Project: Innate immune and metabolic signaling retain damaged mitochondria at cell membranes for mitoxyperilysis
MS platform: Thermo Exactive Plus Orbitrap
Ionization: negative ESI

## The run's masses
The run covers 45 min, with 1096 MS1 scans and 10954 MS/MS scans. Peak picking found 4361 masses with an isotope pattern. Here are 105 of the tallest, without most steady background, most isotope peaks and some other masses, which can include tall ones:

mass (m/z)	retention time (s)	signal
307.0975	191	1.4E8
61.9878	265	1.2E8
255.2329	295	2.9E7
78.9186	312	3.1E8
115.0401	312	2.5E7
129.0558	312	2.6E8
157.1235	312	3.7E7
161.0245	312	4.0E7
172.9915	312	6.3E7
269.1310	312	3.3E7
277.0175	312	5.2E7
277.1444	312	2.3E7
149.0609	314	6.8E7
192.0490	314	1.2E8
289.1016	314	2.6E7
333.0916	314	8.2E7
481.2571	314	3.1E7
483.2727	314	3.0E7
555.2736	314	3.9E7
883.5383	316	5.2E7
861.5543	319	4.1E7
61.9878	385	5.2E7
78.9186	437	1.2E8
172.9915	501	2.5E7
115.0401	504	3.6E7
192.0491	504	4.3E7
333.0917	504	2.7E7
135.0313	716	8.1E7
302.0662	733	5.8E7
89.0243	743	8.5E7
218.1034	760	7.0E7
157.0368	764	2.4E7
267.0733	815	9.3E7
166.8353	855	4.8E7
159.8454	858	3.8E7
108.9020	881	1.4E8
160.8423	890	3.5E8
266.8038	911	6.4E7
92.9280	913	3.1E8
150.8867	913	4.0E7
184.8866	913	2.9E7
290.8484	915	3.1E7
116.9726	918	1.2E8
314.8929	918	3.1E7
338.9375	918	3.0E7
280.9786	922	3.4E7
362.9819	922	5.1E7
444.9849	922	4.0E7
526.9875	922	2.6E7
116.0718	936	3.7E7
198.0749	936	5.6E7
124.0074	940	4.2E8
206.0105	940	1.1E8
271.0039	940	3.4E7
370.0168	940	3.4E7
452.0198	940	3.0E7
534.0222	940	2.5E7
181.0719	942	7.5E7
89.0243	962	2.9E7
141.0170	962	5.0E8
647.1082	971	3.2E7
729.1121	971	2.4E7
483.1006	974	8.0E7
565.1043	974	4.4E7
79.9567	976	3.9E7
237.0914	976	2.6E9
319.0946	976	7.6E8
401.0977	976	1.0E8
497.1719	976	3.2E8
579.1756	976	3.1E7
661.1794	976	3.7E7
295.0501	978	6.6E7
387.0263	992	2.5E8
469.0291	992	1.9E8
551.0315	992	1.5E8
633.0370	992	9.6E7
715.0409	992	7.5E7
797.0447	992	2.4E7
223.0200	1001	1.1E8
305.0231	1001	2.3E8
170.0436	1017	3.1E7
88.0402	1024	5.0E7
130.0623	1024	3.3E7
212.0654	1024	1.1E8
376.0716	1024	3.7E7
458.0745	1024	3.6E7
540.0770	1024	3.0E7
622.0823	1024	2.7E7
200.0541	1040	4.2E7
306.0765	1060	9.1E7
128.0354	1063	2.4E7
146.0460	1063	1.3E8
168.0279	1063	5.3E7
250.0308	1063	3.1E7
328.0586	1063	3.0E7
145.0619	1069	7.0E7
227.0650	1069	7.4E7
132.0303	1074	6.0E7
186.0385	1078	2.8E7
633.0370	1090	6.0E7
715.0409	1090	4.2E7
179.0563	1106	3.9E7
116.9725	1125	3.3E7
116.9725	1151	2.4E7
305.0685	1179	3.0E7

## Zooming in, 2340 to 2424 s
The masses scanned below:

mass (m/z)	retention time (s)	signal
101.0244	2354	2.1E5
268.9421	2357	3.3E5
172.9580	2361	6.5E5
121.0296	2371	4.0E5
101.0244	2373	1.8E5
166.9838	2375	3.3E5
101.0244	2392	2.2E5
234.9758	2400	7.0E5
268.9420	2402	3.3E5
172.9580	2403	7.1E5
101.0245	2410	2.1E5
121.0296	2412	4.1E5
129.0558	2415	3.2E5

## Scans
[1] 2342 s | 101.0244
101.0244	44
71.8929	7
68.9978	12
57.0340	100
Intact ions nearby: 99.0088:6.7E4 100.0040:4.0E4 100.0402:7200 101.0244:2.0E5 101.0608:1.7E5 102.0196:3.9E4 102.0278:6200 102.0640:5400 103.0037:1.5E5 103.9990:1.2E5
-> Ion formula C4H5O3-; adduct and structure open. (p = 1.00).
Annotated peaks: 101.0244 C4H5O3- (precursor) | 68.9978 C3HO2- (loss of CH4O) | 57.0340 C3H5O- (loss of CO2)

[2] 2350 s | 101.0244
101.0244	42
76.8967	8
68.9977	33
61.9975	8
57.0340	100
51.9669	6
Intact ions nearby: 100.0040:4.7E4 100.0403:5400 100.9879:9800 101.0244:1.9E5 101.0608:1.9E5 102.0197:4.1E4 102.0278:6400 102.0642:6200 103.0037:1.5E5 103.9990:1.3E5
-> Ion formula C4H5O3-; adduct and structure open. (p = 1.00).
Annotated peaks: 101.0244 C4H5O3- (precursor) | 68.9977 C3HO2- (loss of CH4O) | 57.0340 C3H5O- (loss of CO2)

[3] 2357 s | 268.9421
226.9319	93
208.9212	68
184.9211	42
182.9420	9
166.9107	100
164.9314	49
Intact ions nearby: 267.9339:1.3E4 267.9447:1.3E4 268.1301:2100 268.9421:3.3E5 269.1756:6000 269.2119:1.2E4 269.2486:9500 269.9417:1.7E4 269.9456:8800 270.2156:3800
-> Likely inorganic or metal-containing ion. (p = 0.80)

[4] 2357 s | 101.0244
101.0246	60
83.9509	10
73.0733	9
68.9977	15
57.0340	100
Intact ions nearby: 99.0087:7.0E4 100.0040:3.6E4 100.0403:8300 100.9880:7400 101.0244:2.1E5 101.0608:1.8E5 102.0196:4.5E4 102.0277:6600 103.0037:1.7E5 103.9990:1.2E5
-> Ion formula C4H5O3-; adduct and structure open. (p = 1.00).
Annotated peaks: 101.0246 C4H5O3- (precursor) | 68.9977 C3HO2- (loss of CH4O) | 57.0340 C3H5O- (loss of CO2)

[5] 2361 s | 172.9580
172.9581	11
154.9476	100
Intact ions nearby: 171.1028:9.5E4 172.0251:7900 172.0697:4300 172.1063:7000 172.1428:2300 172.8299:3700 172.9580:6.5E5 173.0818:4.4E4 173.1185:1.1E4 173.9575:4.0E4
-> Likely inorganic or metal-containing ion. (p = 0.80)

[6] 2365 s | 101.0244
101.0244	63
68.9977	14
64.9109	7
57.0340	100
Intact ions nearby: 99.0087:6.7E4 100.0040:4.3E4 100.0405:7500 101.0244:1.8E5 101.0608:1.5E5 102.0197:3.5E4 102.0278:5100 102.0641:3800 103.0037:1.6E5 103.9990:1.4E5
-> Ion formula C4H5O3-; adduct and structure open. (p = 1.00).
Annotated peaks: 101.0244 C4H5O3- (precursor) | 68.9977 C3HO2- (loss of CH4O) | 57.0340 C3H5O- (loss of CO2)

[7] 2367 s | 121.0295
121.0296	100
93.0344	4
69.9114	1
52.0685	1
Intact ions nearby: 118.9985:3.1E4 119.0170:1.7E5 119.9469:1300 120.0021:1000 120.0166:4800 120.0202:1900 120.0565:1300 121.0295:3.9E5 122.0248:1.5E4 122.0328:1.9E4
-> Likely formula C7H6O2 ([M-H]-, ion C7H5O2-). (p = 0.94).
Annotated peaks: 121.0296 C7H5O2- (precursor) | 93.0344 C6H5O- (loss of CO)
Structure candidates for C7H6O2 [M-H]-, most likely first: 3-Hydroxybenzaldehyde, O=Cc1cccc(O)c1: 0.34 | 2-Hydroxybenzaldehyde, O=Cc1ccccc1O: 0.04 | not listed: 0.62

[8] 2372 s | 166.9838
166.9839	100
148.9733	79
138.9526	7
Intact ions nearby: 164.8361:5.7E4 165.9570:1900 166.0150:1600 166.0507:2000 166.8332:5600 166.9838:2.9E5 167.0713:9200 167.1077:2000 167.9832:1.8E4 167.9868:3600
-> Likely inorganic or metal-containing ion. A better scan would help confirm this. (p = 0.78)

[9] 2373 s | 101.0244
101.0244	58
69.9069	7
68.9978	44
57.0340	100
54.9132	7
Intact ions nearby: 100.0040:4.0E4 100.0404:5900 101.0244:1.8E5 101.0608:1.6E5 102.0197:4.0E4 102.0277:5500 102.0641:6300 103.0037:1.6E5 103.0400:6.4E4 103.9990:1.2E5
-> Ion formula C4H5O3-; adduct and structure open. (p = 1.00).
Annotated peaks: 101.0244 C4H5O3- (precursor) | 68.9978 C3HO2- (loss of CH4O) | 57.0340 C3H5O- (loss of CO2)

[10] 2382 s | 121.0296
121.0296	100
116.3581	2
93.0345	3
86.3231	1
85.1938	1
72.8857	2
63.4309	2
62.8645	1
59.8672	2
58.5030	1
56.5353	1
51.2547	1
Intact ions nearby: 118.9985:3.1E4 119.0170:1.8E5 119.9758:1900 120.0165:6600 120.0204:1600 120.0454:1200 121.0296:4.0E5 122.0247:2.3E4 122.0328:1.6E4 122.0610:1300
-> Ion formula C7H5O2-; adduct and structure open. A better scan would help confirm this.

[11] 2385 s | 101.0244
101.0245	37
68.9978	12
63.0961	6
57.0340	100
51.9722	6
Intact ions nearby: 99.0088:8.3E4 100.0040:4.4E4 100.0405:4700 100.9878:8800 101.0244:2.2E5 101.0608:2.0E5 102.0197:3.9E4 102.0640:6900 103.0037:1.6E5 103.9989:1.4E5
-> Ion formula C4H5O3-; adduct and structure open. (p = 1.00).
Annotated peaks: 101.0245 C4H5O3- (precursor) | 68.9978 C3HO2- (loss of CH4O) | 57.0340 C3H5O- (loss of CO2)

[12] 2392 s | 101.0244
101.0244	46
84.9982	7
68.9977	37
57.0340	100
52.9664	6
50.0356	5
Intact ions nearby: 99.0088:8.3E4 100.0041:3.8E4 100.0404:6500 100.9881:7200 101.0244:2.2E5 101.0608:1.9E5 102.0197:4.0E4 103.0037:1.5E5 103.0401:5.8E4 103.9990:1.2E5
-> Ion formula C4H5O3-; adduct and structure open. (p = 1.00).
Annotated peaks: 101.0244 C4H5O3- (precursor) | 68.9977 C3HO2- (loss of CH4O) | 57.0340 C3H5O- (loss of CO2)

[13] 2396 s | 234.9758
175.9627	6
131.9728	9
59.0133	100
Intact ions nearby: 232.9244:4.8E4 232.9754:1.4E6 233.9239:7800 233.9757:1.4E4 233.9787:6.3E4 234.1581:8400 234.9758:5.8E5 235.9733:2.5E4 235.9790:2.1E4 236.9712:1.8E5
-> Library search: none. Ranked ion formulas (unconfirmed): C6H4ClN2O6-, score 0.27. Low-mass fragments fit 59.0133 C2H3O2-.

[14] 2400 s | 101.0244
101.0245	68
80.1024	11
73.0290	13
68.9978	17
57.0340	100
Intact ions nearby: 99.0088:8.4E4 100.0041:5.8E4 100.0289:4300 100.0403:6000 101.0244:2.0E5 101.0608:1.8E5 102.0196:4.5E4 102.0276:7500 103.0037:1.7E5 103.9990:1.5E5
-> Ion formula C4H5O3-; adduct and structure open. (p = 1.00).
Annotated peaks: 101.0245 C4H5O3- (precursor) | 73.0290 C3H5O2- (loss of CO) | 68.9978 C3HO2- (loss of CH4O) | 57.0340 C3H5O- (loss of CO2)

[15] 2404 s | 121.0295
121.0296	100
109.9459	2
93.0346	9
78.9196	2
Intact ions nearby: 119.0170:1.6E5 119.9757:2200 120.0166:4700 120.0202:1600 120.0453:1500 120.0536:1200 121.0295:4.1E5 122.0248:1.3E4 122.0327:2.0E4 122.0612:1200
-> Likely formula C7H6O2 ([M-H]-, ion C7H5O2-). (p = 0.94).
Annotated peaks: 121.0296 C7H5O2- (precursor) | 93.0346 C6H5O- (loss of CO)
Structure candidates for C7H6O2 [M-H]-, most likely first: 3-Hydroxybenzaldehyde, O=Cc1cccc(O)c1: 0.34 | 2-hydroxy-4-methylidenecyclohexa-2,5-dien-1-one, C=C1C=CC(=O)C(O)=C1: 0.04 | 2-Hydroxybenzaldehyde, O=Cc1ccccc1O: 0.04 | not listed: 0.58

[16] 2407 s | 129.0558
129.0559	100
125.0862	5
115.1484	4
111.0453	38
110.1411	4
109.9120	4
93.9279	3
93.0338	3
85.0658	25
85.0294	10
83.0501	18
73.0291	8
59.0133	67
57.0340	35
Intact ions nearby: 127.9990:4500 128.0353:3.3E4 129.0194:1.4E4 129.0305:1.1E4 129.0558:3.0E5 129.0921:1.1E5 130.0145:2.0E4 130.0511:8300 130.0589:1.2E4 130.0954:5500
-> Ion formula C6H9O3-; adduct and structure open. (p = 1.00).
Annotated peaks: 129.0559 C6H9O3- (precursor) | 111.0453 C6H7O2- (loss of H2O) | 93.0338 C6H5O- (loss of 2 H2O) | 85.0658 C5H9O- (loss of CO2) | 85.0294 C4H5O2- (loss of C2H4O) | 83.0501 C5H7O- (loss of CH2O2) | 73.0291 C3H5O2- (loss of C3H4O) | 59.0133 C2H3O2- (loss of C4H6O) | 57.0340 C3H5O- (loss of C3H4O2)

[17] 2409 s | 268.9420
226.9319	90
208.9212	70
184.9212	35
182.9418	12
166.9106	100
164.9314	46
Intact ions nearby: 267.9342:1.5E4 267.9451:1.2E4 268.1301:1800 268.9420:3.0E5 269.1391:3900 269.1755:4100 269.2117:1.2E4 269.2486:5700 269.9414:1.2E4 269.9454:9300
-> Likely inorganic or metal-containing ion. (p = 0.80)

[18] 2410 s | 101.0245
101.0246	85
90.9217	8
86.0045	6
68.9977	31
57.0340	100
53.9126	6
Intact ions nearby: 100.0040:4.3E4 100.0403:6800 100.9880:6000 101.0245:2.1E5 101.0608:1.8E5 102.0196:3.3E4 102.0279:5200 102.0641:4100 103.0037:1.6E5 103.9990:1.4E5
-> Ion formula C4H5O3-; adduct and structure open. (p = 1.00).
Annotated peaks: 101.0246 C4H5O3- (precursor) | 68.9977 C3HO2- (loss of CH4O) | 57.0340 C3H5O- (loss of CO2)

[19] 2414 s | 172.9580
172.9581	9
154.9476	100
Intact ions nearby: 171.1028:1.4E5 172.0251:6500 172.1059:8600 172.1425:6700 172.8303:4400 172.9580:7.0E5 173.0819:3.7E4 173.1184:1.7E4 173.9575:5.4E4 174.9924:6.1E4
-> Likely inorganic or metal-containing ion. A better scan would help confirm this. (p = 0.78)

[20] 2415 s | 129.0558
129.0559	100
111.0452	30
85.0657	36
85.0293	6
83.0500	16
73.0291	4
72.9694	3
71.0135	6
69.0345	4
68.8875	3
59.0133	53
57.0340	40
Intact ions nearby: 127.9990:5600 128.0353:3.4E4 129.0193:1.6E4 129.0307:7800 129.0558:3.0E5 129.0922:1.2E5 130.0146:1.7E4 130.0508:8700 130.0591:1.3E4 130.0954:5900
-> Ion formula C6H9O3-; adduct and structure open. (p = 1.00).
Annotated peaks: 129.0559 C6H9O3- (precursor) | 111.0452 C6H7O2- (loss of H2O) | 85.0657 C5H9O- (loss of CO2) | 85.0293 C4H5O2- (loss of C2H4O) | 83.0500 C5H7O- (loss of CH2O2) | 73.0291 C3H5O2- (loss of C3H4O) | 71.0135 C3H3O2- (loss of C3H6O) | 69.0345 C4H5O- (loss of C2H4O2) | 59.0133 C2H3O2- (loss of C4H6O) | 57.0340 C3H5O- (loss of C3H4O2)

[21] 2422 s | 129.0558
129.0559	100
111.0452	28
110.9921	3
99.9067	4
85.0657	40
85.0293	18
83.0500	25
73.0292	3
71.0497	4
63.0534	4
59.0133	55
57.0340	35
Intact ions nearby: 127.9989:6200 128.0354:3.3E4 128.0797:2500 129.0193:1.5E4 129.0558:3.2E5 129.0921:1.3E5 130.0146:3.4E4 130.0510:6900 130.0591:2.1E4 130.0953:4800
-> Ion formula C6H9O3-; adduct and structure open. (p = 1.00).
Annotated peaks: 129.0559 C6H9O3- (precursor) | 111.0452 C6H7O2- (loss of H2O) | 85.0657 C5H9O- (loss of CO2) | 85.0293 C4H5O2- (loss of C2H4O) | 83.0500 C5H7O- (loss of CH2O2) | 73.0292 C3H5O2- (loss of C3H4O) | 71.0497 C4H7O- (loss of C2H2O2) | 59.0133 C2H3O2- (loss of C4H6O) | 57.0340 C3H5O- (loss of C3H4O2)

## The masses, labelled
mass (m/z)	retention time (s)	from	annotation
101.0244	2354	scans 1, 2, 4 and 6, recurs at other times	C4H5O3- (perhaps background, or a peak's tail)
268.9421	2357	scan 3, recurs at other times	probably an inorganic or metal-containing ion (perhaps background, or a peak's tail)
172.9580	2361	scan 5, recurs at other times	probably an inorganic or metal-containing ion (perhaps background, or a peak's tail)
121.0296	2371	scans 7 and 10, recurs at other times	probably C7H6O2 [M-H]- (perhaps background, or a peak's tail)
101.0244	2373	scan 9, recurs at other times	C4H5O3- (perhaps background, or a peak's tail)
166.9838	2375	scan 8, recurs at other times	probably an inorganic or metal-containing ion (perhaps background, or a peak's tail)
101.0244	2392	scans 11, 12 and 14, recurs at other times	C4H5O3- (perhaps background, or a peak's tail)
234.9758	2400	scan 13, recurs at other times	unassigned (perhaps background, or a peak's tail)
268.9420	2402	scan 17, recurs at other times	probably an inorganic or metal-containing ion (perhaps background, or a peak's tail)
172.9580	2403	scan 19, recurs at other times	probably an inorganic or metal-containing ion (perhaps background, or a peak's tail)
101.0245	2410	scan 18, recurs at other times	C4H5O3- (perhaps background, or a peak's tail)
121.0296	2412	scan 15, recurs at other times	probably C7H6O2 [M-H]- (perhaps background, or a peak's tail)
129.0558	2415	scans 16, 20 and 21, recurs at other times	C6H9O3- (perhaps background, or a peak's tail)